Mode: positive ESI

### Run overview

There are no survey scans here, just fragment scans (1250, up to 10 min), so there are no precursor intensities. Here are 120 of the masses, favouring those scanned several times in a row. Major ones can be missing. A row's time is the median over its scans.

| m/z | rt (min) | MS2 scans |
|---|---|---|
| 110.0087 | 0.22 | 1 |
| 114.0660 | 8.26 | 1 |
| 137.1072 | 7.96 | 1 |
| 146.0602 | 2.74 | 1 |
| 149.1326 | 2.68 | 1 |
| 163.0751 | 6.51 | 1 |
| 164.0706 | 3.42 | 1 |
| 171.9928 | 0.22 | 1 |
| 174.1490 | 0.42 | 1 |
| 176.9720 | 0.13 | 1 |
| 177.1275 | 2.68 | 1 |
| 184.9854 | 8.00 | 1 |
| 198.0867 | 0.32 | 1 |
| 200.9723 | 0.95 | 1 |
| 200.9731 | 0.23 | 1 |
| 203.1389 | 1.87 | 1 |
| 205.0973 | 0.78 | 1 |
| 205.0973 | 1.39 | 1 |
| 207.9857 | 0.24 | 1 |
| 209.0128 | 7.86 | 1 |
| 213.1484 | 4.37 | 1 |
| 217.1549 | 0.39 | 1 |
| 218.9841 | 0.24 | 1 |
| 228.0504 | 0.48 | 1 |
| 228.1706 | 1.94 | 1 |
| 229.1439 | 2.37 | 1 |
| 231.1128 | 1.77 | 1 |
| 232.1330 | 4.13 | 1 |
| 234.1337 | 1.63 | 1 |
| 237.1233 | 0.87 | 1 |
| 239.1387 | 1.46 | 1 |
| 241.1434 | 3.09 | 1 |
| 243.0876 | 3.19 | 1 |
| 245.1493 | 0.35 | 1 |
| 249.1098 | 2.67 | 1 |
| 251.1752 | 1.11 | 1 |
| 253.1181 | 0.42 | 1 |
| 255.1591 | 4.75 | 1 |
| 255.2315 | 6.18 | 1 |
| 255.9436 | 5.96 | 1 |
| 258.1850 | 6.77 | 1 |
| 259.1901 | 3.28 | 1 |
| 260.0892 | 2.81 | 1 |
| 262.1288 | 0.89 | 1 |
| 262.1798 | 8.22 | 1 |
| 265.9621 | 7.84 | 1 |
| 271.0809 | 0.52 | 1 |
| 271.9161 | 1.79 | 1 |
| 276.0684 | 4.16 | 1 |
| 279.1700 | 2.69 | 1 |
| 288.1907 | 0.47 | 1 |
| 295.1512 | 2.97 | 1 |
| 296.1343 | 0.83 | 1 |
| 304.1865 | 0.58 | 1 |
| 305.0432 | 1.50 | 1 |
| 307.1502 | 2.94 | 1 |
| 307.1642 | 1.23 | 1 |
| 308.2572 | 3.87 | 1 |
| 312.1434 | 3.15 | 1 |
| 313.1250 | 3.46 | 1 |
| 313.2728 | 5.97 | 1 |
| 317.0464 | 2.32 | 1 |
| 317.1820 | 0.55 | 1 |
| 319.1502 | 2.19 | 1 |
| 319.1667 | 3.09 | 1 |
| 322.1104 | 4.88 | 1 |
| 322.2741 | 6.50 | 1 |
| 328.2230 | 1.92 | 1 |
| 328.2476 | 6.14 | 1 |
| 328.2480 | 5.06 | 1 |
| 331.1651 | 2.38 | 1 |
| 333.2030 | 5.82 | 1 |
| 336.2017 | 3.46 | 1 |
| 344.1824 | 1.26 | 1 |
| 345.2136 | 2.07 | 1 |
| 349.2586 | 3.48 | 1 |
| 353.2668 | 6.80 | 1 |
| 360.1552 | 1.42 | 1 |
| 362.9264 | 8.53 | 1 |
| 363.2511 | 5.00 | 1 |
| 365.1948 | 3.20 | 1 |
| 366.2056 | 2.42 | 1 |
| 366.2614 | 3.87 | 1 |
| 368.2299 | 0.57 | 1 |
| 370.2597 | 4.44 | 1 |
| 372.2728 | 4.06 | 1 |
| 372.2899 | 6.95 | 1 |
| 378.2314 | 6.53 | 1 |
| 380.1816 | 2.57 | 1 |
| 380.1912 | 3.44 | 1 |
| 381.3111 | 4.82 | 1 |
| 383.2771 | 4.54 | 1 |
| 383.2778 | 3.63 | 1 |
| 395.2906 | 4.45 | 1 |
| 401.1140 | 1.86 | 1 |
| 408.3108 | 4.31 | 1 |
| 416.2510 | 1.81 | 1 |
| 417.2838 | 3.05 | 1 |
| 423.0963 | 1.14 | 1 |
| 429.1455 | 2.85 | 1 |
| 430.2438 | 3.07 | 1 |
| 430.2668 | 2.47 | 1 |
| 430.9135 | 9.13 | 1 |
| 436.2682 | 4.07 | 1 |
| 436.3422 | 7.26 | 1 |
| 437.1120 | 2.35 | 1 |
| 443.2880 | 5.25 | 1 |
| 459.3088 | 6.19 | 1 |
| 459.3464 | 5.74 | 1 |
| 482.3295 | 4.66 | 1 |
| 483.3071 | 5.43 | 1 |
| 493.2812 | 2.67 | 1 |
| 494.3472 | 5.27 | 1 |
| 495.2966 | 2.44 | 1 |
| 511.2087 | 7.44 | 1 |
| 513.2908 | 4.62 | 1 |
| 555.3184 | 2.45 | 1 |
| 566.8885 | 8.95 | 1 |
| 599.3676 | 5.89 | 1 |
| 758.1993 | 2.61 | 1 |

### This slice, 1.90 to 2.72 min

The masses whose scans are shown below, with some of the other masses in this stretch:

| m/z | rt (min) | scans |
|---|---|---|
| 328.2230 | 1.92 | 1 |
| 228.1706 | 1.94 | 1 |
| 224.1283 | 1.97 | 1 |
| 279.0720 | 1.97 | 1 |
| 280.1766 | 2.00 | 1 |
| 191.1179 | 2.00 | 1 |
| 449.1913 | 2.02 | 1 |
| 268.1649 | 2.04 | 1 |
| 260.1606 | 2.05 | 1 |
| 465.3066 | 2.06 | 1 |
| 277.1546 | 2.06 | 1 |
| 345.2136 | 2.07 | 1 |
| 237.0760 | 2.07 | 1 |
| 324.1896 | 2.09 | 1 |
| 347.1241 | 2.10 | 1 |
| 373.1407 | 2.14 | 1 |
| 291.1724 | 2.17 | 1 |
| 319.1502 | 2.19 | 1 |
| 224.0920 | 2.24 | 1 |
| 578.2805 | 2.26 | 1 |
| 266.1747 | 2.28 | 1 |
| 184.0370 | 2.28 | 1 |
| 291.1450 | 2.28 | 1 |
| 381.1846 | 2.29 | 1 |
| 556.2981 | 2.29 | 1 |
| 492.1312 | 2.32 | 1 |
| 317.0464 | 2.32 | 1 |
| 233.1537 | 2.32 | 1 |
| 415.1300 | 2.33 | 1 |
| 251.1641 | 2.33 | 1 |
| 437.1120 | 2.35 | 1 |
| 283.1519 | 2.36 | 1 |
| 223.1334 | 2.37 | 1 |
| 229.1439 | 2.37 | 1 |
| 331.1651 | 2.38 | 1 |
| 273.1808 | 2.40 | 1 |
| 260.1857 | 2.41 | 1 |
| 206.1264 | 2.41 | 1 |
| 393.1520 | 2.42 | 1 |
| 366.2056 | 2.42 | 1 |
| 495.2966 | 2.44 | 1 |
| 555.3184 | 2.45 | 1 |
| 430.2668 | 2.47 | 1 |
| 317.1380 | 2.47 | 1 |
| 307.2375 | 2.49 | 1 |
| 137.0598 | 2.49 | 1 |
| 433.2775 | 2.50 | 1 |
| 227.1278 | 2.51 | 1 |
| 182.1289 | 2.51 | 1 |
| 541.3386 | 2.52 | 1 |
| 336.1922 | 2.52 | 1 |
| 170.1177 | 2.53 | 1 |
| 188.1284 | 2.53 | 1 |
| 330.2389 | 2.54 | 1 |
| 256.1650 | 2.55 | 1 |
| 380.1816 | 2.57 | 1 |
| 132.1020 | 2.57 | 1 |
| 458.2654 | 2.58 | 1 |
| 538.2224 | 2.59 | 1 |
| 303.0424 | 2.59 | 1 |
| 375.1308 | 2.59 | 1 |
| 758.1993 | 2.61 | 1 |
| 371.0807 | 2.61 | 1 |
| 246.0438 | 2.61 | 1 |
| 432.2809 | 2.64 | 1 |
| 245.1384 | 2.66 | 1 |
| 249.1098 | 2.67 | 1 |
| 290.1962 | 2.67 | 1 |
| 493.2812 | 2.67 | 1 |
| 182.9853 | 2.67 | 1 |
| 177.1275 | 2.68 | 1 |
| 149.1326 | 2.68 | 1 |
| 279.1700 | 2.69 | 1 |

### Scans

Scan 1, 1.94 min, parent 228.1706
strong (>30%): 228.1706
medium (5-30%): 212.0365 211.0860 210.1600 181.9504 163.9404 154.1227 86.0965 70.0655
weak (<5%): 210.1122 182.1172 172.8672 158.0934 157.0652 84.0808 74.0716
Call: Ion formula probably C11H22N3O2+.
Assigned peaks:
  228.1706 C11H22N3O2+ (precursor)
  210.1600 C11H20N3O+ (H2O lost)
  182.1172 C10H16NO2+ (CH6N2 lost)
  158.0934 C6H12N3O2+ (C5H10 lost)
  154.1227 C9H16NO+ (C2H6N2O lost)
  86.0965 C5H12N+
  84.0808 C5H10N+
  70.0655 C4H8N+

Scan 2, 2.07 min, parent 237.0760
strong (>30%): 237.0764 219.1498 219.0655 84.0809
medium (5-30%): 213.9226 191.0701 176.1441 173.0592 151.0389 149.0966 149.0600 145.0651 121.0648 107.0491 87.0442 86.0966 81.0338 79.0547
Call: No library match. No formula scored well. Precursor loses H2O to 219.0655. Small ions: 149.0966 C10H13O+, 107.0491 C7H7O+, 87.0442 C4H7O2+, 86.0966 C5H12N+, 84.0809 C5H10N+, 81.0338 C5H5O+, 79.0547 C6H7+. Commonly read as 84.0809 (lysine or pipecolate immonium), though other structures fit.

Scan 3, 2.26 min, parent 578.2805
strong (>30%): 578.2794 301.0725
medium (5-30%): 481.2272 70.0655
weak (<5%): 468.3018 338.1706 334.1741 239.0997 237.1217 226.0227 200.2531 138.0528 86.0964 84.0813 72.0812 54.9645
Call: Likely formula C25H41N5O9 ([M+Na]+, ion C25H41N5NaO9+). Class: Polypeptides. This ion alone may not settle the call.
Assigned peaks:
  578.2794 C25H41N5NaO9+ (precursor)
  334.1741 C15H25N3NaO4+
  70.0655 C4H8N+

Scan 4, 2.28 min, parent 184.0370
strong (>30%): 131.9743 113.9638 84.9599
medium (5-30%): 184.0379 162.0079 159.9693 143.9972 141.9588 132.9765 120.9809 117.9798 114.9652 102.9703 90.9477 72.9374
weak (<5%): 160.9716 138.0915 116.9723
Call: Reads as inorganic or metal-containing ion.

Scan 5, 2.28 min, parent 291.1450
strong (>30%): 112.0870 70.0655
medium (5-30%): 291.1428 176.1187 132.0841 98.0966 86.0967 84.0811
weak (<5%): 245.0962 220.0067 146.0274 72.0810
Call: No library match. Ranked ion formulas (unconfirmed): C14H19N4O3+ 0.54. Top candidate: [M+H]+ of C14H18N4O3. Assuming C14H19N4O3+: peaks explained: 176.1187 C10H14N3+, 112.0870 C5H10N3+, 98.0966 C6H12N+, 86.0967 C5H12N+, 84.0811 C5H10N+, 70.0655 C4H8N+.

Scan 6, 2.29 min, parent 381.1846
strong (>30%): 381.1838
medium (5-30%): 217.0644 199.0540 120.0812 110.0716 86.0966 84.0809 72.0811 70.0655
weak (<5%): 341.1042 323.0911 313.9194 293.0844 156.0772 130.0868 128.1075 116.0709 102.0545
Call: Ion formula probably C18H26N3O6+. The selected precursor is its M+1 isotope peak.

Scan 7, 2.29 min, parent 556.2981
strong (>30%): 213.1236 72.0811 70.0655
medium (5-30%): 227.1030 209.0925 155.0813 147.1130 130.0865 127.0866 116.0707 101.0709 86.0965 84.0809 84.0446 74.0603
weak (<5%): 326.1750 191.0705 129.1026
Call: Appears at about the same time as scan 3, and together they fit one molecule, C25H41N5O9, as [M+Na]+ there and [M+H]+ here. The ion is then C25H42N5O9+.
Assigned peaks:
  227.1030 C10H15N2O4+
  213.1236 C10H17N2O3+
  209.0925 C10H13N2O3+
  155.0813 C7H11N2O2+
  147.1130 C6H15N2O2+
  130.0865 C6H12NO2+
  127.0866 C6H11N2O+
  116.0707 C5H10NO2+
  101.0709 C4H9N2O+
  86.0965 C5H12N+
  84.0809 C5H10N+
  84.0446 C4H6NO+
  74.0603 C3H8NO+
  72.0811 C4H10N+
  70.0655 C4H8N+
Candidates for C25H41N5O9 [M+H]+, with the chance of each:
  CC(=O)NC(C(=O)NC(C(=O)NC(C(=O)N1CCCC1C(=O)N1CCCC1C(=O)O)C(C)C)C(C)O)C(C)O (in silico) 20%
  other 80%

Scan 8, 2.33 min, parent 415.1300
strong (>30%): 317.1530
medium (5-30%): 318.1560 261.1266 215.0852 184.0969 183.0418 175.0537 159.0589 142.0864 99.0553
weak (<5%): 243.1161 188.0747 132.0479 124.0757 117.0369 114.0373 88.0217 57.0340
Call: [M+H]+ of C14H27N2O8PS, probably CCC(=O)SCCNC(=O)CCNC(=O)C(O)C(C)(C)COP(=O)(O)O. Class: Carboxylic acids and derivatives.
Assigned peaks:
  317.1530 C14H25N2O4S+ (*CC(C)(C)C(O)C(=O)NCCC(=O)NCCSC(=O)CC)
  261.1266 C11H21N2O3S+
  215.0852 C9H15N2O2S+
  184.0969 C9H14NO3+
  183.0418 C5H12O5P+ (*C(O)C(C)(C)COP(=O)(O)O)
  159.0589 C6H11N2OS+
  142.0864 C7H12NO2+
  99.0553 C4H7N2O+
  88.0217 C3H6NS+
Candidates for C14H27N2O8PS [M+H]+, with the chance of each:
  CCC(=O)SCCNC(=O)CCNC(=O)C(O)C(C)(C)COP(=O)(O)O 75%
  other 25%

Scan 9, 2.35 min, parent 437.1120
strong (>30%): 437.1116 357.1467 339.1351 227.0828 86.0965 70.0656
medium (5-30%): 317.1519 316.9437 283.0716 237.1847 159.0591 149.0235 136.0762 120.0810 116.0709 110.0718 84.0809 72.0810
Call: Appears at about the same time as scan 8, and together they fit one molecule, C14H27N2O8PS, as [M+H]+ there and [M+Na]+ here. [M+Na]+ of C14H27N2O8PS; best candidate, uncertain: CCC(=O)SCCNC(=O)CCNC(=O)C(O)C(C)(C)COP(=O)(O)O. Class: Carboxylic acids and derivatives. This ion alone may not settle the call.
Assigned peaks:
  437.1116 C14H27N2NaO8PS+ (precursor)
  357.1467 C14H26N2NaO5S+ (HPO3 lost)
  339.1351 C14H24N2NaO4S+ (H3PO4 lost)
  317.1519 C12H26N2NaO4S+
  159.0591 C6H11N2OS+
  136.0762 C8H10NO+
  120.0810 C8H10N+
  116.0709 C5H10NO2+
  86.0965 C5H12N+
  84.0809 C5H10N+
  72.0810 C4H10N+
  70.0656 C4H8N+

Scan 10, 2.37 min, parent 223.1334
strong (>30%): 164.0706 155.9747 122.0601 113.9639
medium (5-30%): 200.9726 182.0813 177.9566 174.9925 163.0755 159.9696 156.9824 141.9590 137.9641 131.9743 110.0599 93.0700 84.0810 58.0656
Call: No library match. No formula scored well. Small ions: 93.0700 C7H9+, 84.0810 C5H10N+, 58.0656 C3H8N+.

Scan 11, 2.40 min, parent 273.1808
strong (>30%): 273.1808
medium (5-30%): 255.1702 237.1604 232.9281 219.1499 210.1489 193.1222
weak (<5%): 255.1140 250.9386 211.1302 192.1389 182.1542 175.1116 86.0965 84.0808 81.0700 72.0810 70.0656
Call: Likely formula C13H24N2O4 ([M+H]+, ion C13H25N2O4+).
Assigned peaks:
  273.1808 C13H25N2O4+ (precursor)
  255.1702 C13H23N2O3+ (H2O lost)
  237.1604 C13H21N2O2+ (2 H2O lost)
  219.1499 C13H19N2O+ (3 H2O lost)
  210.1489 C12H20NO2+ (CH5NO2 lost)
  193.1222 C12H17O2+
  192.1389 C12H18NO+
  182.1542 C11H20NO+ (C2H5NO3 lost)
  175.1116 C12H15O+
  86.0965 C5H12N+
  84.0808 C5H10N+
  81.0700 C6H9+
  72.0810 C4H10N+
  70.0656 C4H8N+

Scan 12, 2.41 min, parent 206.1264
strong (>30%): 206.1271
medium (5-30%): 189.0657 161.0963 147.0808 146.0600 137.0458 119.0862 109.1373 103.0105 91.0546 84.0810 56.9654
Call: Ion formula probably C9H17N3NaO+. This ion alone may not settle the call.

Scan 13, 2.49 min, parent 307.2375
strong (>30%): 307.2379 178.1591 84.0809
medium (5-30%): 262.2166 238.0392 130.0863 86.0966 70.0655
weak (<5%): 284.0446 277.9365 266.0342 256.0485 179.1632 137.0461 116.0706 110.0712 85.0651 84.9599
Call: Ion formula C18H31N2O2+; adduct and structure open. Class: Carboxylic acids and derivatives.
Assigned peaks:
  307.2379 C18H31N2O2+ (precursor)
  262.2166 C17H28NO+ (CH3NO lost)
  178.1591 C12H20N+
  130.0863 C6H12NO2+
  86.0966 C5H12N+
  85.0651 C5H9O+
  84.0809 C5H10N+
  70.0655 C4H8N+

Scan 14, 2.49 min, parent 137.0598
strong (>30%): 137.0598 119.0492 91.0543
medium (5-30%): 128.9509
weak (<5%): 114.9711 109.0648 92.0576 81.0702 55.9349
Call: Ion formula C8H9O2+; adduct and structure open. Possibly formed in the source.
Assigned peaks:
  137.0598 C8H9O2+ (precursor)
  119.0492 C8H7O+ (H2O lost)
  109.0648 C7H9O+ (CO lost)
  91.0543 C7H7+ (CH2O2 lost)

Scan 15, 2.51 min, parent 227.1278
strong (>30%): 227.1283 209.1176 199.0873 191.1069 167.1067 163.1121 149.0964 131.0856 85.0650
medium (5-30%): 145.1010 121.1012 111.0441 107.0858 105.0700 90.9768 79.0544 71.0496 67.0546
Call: C12H18O4, [M+H]+: 12-hydroxyjasmonic acid or an isomer (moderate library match). O=C(O)CC1CCC(=O)C1CC=CCCO. Compound class: Fatty Acyls.
Assigned peaks:
  227.1283 C12H19O4+ (precursor)
  209.1176 C12H17O3+ (H2O lost)
  191.1069 C12H15O2+ (2 H2O lost)
  167.1067 C10H15O2+ (C2H4O2 lost)
  163.1121 C11H15O+ (CH2O2 + H2O lost)
  149.0964 C10H13O+ (C2H6O3 lost)
  145.1010 C11H13+
  131.0856 C10H11+
  111.0441 C6H7O2+
  105.0700 C8H9+
  85.0650 C5H9O+
  79.0544 C6H7+
  71.0496 C4H7O+
  67.0546 C5H7+

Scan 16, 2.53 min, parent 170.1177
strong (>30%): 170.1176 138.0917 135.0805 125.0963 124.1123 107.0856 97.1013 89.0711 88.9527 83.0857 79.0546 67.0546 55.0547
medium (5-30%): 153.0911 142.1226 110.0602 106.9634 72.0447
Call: Ion formula C9H16NO2+; adduct and structure open.
Assigned peaks:
  170.1176 C9H16NO2+ (precursor)
  153.0911 C9H13O2+ (NH3 lost)
  142.1226 C8H16NO+ (CO lost)
  138.0917 C8H12NO+ (CH4O lost)
  135.0805 C9H11O+ (H2O + NH3 lost)
  125.0963 C8H13O+ (CH3NO lost)
  124.1123 C8H14N+ (CH2O2 lost)
  110.0602 C6H8NO+ (C3H8O lost)
  107.0856 C8H11+ (CH5NO2 lost)
  97.1013 C7H13+ (C2H3NO2 lost)
  83.0857 C6H11+ (C3H5NO2 lost)
  79.0546 C6H7+ (C3H9NO2 lost)
  72.0447 C3H6NO+ (C6H10O lost)
  67.0546 C5H7+
  55.0547 C4H7+

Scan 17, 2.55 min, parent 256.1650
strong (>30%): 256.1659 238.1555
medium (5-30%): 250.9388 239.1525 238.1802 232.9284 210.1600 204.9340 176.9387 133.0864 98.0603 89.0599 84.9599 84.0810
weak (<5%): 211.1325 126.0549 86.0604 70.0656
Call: Likely formula C12H21N3O3 ([M+H]+, ion C12H22N3O3+).
Assigned peaks:
  256.1659 C12H22N3O3+ (precursor)
  238.1555 C12H20N3O2+ (H2O lost)
  210.1600 C11H20N3O+ (CH2O2 lost)
  98.0603 C5H8NO+
  84.0810 C5H10N+
  70.0656 C4H8N+

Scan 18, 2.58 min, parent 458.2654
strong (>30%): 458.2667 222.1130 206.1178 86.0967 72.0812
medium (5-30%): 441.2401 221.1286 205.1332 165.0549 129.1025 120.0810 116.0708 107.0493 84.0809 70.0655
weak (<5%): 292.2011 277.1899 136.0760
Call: Likely formula C25H35N3O5 ([M+H]+, ion C25H36N3O5+). Class: Phenols.
Assigned peaks:
  458.2667 C25H36N3O5+ (precursor)
  441.2401 C25H33N2O5+ (NH3 lost)
  292.2011 C16H26N3O2+
  222.1130 C12H16NO3+
  221.1286 C12H17N2O2+
  206.1178 C12H16NO2+
  205.1332 C12H17N2O+
  165.0549 C9H9O3+
  129.1025 C6H13N2O+
  120.0810 C8H10N+
  116.0708 C5H10NO2+
  107.0493 C7H7O+
  86.0967 C5H12N+
  84.0809 C5H10N+
  72.0812 C4H10N+
  70.0655 C4H8N+

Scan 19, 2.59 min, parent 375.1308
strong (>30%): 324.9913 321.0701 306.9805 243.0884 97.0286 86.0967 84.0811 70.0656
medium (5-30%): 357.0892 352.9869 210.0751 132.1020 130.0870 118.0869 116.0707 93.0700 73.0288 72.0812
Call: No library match. No formula scored well. Precursor loses C5H8O4 to 243.0884. Small ions: 132.1020 C6H14NO2+, 130.0870 C6H12NO2+, 118.0869 C5H12NO2+, 116.0707 C5H10NO2+, 97.0286 C5H5O2+, 93.0700 C7H9+, 86.0967 C5H12N+, 84.0811 C5H10N+, 73.0288 C3H5O2+, 72.0812 C4H10N+, 70.0656 C4H8N+. Commonly read as 86.0967 (leucine or isoleucine immonium), 84.0811 (lysine or pipecolate immonium), 70.0656 (proline immonium), though other structures fit.

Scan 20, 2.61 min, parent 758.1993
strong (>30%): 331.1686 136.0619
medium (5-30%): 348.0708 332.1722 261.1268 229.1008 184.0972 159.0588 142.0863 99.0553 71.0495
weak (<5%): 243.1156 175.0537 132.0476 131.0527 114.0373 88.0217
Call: Ion formula C25H42N7O14P2S+; adduct and structure open. Class: Fatty Acyls.
Assigned peaks:
  159.0588 C6H11N2OS+
  142.0863 C7H12NO2+
  136.0619 C5H6N5+
  99.0553 C4H7N2O+
  71.0495 C4H7O+

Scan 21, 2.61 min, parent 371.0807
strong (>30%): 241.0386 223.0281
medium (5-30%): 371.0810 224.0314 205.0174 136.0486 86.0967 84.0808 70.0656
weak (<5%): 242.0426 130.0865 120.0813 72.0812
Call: Reads as metal adduct ion.

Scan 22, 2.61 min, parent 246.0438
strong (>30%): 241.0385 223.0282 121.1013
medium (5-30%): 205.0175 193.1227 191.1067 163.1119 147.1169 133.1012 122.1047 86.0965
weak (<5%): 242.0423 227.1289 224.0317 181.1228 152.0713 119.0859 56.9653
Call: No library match. No formula scored well.

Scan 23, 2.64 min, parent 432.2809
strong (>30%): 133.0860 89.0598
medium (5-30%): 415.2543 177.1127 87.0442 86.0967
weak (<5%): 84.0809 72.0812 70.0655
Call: [M+NH4]+ of C18H38O10, probably Nonaethylene glycol, OCCOCCOCCOCCOCCOCCOCCOCCOCCO. Class: Organooxygen compounds.
Assigned peaks:
  415.2543 C18H39O10+ (NH3 lost)
  177.1127 C8H17O4+ (*CCOCCOCCOCCO)
  133.0860 C6H13O3+ (*CCOCCOCCO)
  89.0598 C4H9O2+ (*CCOCCO)
  87.0442 C4H7O2+
Candidates for C18H38O10 [M+NH4]+, with the chance of each:
  Nonaethylene glycol, OCCOCCOCCOCCOCCOCCOCCOCCOCCO 71%
  other 29%

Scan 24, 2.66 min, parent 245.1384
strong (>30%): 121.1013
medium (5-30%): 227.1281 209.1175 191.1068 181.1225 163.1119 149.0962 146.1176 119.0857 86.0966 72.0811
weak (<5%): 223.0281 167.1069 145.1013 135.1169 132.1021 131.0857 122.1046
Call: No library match. No formula scored well. Precursor loses H2O to 227.1281, 3 H2O to 191.1068, CH2O2 + H2O to 181.1225. Small ions: 121.1013 C9H13+, 86.0966 C5H12N+, 72.0811 C4H10N+.

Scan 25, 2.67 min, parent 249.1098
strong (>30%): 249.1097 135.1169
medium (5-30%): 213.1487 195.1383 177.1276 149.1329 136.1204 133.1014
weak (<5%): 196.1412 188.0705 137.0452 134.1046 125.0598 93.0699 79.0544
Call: Ion formula probably C12H18NaO4+. This ion alone may not settle the call.
Assigned peaks:
  249.1097 C12H18NaO4+ (precursor)
  135.1169 C10H15+
  133.1014 C10H13+
  93.0699 C7H9+

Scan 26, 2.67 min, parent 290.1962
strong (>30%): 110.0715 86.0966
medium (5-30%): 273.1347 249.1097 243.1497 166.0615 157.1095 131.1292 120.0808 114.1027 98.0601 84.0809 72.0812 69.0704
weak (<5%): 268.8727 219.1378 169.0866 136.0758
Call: Ion formula probably C14H28NO5+. This spectrum alone may not be enough to confirm it.
Assigned peaks:
  219.1378 C14H19O2+
  69.0704 C5H9+

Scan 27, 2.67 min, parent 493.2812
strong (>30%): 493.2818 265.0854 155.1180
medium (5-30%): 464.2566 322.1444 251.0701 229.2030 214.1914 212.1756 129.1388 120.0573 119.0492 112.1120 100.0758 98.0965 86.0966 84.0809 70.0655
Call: [M+H]+ of C28H36N4O4; a weak lead is O=C1C2c3cc(ccc3OC2c2ccc(O)cc2)C2CC(O)=NCCCN1CCCCNCCCN2 or something close to it. Class: 2-arylbenzofuran flavonoids.
Assigned peaks:
  493.2818 C28H37N4O4+ (precursor)
  464.2566 C27H34N3O4+ (CH3N lost)
  322.1444 C20H20NO3+
  265.0854 C17H13O3+
  251.0701 C16H11O3+
  229.2030 C11H25N4O+
  214.1914 C11H24N3O+
  212.1756 C11H22N3O+
  155.1180 C8H15N2O+
  129.1388 C7H17N2+
  120.0573 C8H8O+•
  119.0492 C8H7O+
  112.1120 C7H14N+
  100.0758 C5H10NO+
  98.0965 C6H12N+
  86.0966 C5H12N+
  84.0809 C5H10N+
  70.0655 C4H8N+
Candidates for C28H36N4O4 [M+H]+, with the chance of each:
  O=C1C2c3cc(ccc3OC2c2ccc(O)cc2)C2CC(O)=NCCCN1CCCCNCCCN2 35%
  O=C1CC2NCCCNCCCCN(CCCN1)C(=O)C=Cc1ccc(O)c(c1)Oc1ccc2cc1 12%
  O=C1CC2NCCCNCCCCN(CCCN1)C(=O)C1c3c(cccc32)OC1c1ccc(O)cc1 11%
  O=C1CC2NCCCCNCCCN(CCCN1)C(=O)C1c3cc2ccc3OC1c1ccc(O)cc1 6%
  other 36%

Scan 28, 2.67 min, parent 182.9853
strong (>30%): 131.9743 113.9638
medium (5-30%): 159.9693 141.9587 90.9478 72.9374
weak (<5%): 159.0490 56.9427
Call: Reads as inorganic or metal-containing ion.

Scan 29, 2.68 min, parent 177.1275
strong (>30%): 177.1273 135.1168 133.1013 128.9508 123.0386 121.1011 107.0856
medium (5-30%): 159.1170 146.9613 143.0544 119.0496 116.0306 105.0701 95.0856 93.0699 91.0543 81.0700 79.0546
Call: Ion formula C12H17O+; adduct and structure open.
Assigned peaks:
  177.1273 C12H17O+ (precursor)
  159.1170 C12H15+ (H2O lost)
  135.1168 C10H15+ (C2H2O lost)
  133.1013 C10H13+ (C2H4O lost)
  121.1011 C9H13+ (C3H4O lost)
  119.0496 C8H7O+ (C4H10 lost)
  107.0856 C8H11+ (C4H6O lost)
  105.0701 C8H9+ (C4H8O lost)
  95.0856 C7H11+ (C5H6O lost)
  93.0699 C7H9+ (C5H8O lost)
  91.0543 C7H7+ (C5H10O lost)
  81.0700 C6H9+ (C6H8O lost)
  79.0546 C6H7+ (C6H10O lost)

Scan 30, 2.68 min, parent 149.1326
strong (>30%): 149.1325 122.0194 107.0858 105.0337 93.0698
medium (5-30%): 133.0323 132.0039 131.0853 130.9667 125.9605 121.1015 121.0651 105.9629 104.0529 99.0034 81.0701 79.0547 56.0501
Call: Ion formula C11H17+; adduct and structure open.

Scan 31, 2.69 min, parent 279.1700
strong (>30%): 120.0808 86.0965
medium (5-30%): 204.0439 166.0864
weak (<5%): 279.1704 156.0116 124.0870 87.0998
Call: [M+H]+ of C15H22N2O3; probably H-Leu-Phe-OH, CC(C)CC(N)C(=O)NC(Cc1ccccc1)C(=O)O or a near isomer. Class: Carboxylic acids and derivatives.
Assigned peaks:
  279.1704 C15H23N2O3+ (precursor)
  166.0864 C9H12NO2+
  120.0808 C8H10N+
  86.0965 C5H12N+
Candidates for C15H22N2O3 [M+H]+, with the chance of each:
  H-Leu-Phe-OH, CC(C)CC(N)C(=O)NC(Cc1ccccc1)C(=O)O 42%
  H-Ile-Phe, CCC(C)C(N)C(=O)NC(Cc1ccccc1)C(=O)O 6%
  other 52%

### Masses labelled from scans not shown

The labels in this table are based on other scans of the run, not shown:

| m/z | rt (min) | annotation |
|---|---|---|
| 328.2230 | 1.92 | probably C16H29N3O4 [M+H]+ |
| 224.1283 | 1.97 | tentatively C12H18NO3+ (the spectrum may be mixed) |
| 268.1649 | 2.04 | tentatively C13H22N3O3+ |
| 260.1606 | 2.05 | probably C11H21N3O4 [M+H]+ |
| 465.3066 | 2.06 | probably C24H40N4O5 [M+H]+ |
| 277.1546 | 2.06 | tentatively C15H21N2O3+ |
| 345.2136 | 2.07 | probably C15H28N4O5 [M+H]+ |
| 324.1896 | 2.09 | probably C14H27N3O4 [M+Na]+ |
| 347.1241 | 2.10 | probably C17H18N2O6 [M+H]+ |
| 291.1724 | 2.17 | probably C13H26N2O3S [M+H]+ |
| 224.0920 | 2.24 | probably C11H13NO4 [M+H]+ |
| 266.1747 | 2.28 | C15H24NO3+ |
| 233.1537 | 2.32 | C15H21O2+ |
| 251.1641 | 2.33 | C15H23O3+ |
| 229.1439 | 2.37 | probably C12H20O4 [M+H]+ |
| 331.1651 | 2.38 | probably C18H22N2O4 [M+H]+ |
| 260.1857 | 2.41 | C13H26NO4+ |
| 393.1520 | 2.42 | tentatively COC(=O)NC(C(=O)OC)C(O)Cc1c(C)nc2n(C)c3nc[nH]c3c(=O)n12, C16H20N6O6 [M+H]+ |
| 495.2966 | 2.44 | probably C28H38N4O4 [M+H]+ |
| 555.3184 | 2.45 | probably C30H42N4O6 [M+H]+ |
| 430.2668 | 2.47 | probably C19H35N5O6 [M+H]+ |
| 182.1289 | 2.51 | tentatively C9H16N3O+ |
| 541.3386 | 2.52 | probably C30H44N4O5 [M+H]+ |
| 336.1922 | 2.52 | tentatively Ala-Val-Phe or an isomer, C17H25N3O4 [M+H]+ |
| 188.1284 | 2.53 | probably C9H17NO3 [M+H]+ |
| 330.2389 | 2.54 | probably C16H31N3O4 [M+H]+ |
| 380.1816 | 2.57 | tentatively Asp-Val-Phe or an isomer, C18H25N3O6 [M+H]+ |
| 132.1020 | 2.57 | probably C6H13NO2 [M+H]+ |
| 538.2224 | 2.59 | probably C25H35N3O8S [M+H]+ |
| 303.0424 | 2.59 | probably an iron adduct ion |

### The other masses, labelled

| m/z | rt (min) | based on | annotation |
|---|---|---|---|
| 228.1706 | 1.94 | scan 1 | tentatively C11H22N3O2+ |
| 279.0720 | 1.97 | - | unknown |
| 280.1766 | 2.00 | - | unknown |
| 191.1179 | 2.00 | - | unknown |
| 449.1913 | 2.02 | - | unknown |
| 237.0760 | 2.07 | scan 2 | unknown |
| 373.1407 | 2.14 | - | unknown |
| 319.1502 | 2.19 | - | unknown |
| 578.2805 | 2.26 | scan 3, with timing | probably [M+Na]+ of the molecule that gives 556.2981 (C25H41N5O9) |
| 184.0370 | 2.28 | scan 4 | probably an inorganic or metal-containing ion |
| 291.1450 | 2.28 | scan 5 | unknown |
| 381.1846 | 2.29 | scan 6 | perhaps an isotope peak of C18H26N3O6+ |
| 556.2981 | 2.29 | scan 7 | probably C25H41N5O9 [M+H]+ |
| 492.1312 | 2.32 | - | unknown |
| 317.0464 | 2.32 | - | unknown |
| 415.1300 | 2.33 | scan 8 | likely CCC(=O)SCCNC(=O)CCNC(=O)C(O)C(C)(C)COP(=O)(O)O, C14H27N2O8PS [M+H]+ |
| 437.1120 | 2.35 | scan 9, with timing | probably [M+Na]+ of the molecule that gives 415.1300 (C14H27N2O8PS) |
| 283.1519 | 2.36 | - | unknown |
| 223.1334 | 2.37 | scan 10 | unknown |
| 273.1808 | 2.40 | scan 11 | probably C13H24N2O4 [M+H]+ |
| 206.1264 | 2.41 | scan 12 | tentatively C9H17N3NaO+ |
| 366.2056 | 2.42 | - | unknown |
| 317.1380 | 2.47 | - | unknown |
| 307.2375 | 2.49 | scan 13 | C18H31N2O2+ |
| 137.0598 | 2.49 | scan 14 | C8H9O2+ |
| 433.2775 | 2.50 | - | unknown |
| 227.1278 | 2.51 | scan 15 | tentatively 12-hydroxyjasmonic acid or an isomer, C12H18O4 [M+H]+ |
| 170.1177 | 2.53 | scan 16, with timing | probably [M+H-H2O]+ of the molecule that gives 188.1284 (C9H17NO3) |
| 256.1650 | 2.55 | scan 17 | probably C12H21N3O3 [M+H]+ |
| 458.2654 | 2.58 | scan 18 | probably C25H35N3O5 [M+H]+ |
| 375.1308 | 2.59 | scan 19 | unknown |
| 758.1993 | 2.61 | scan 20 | C25H42N7O14P2S+ |
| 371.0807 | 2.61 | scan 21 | probably a metal adduct ion |
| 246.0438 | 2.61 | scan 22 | unknown |
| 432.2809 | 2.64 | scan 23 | likely Nonaethylene glycol, C18H38O10 [M+NH4]+, usually a lab contaminant |
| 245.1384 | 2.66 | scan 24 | unknown |
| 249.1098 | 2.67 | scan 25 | tentatively C12H18NaO4+ |
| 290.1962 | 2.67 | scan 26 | tentatively C14H28NO5+ |
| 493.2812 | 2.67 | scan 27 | tentatively O=C1C2c3cc(ccc3OC2c2ccc(O)cc2)C2CC(O)=NCCCN1CCCCNCCCN2 or an isomer, C28H36N4O4 [M+H]+ |
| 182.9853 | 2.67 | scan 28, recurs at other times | probably an inorganic or metal-containing ion (perhaps background, or a peak's tail) |
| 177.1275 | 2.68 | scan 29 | C12H17O+ |
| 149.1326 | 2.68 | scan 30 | probably C11H17+ |
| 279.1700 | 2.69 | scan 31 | likely H-Leu-Phe-OH or an isomer, C15H22N2O3 [M+H]+ |

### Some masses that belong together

- At 2.29 min, 2 masses probably come from one molecule, C25H41N5O9: 556.2981 [M+H]+ and 578.2805 [M+Na]+.
- At 2.33 min, 2 masses probably come from one molecule, likely CCC(=O)SCCNC(=O)CCNC(=O)C(O)C(C)(C)COP(=O)(O)O (C14H27N2O8PS): 415.1300 [M+H]+ and 437.1120 [M+Na]+.
- At 2.53 min, 2 masses probably come from one molecule, C9H17NO3: 188.1284 [M+H]+ and 170.1177 [M+H-H2O]+.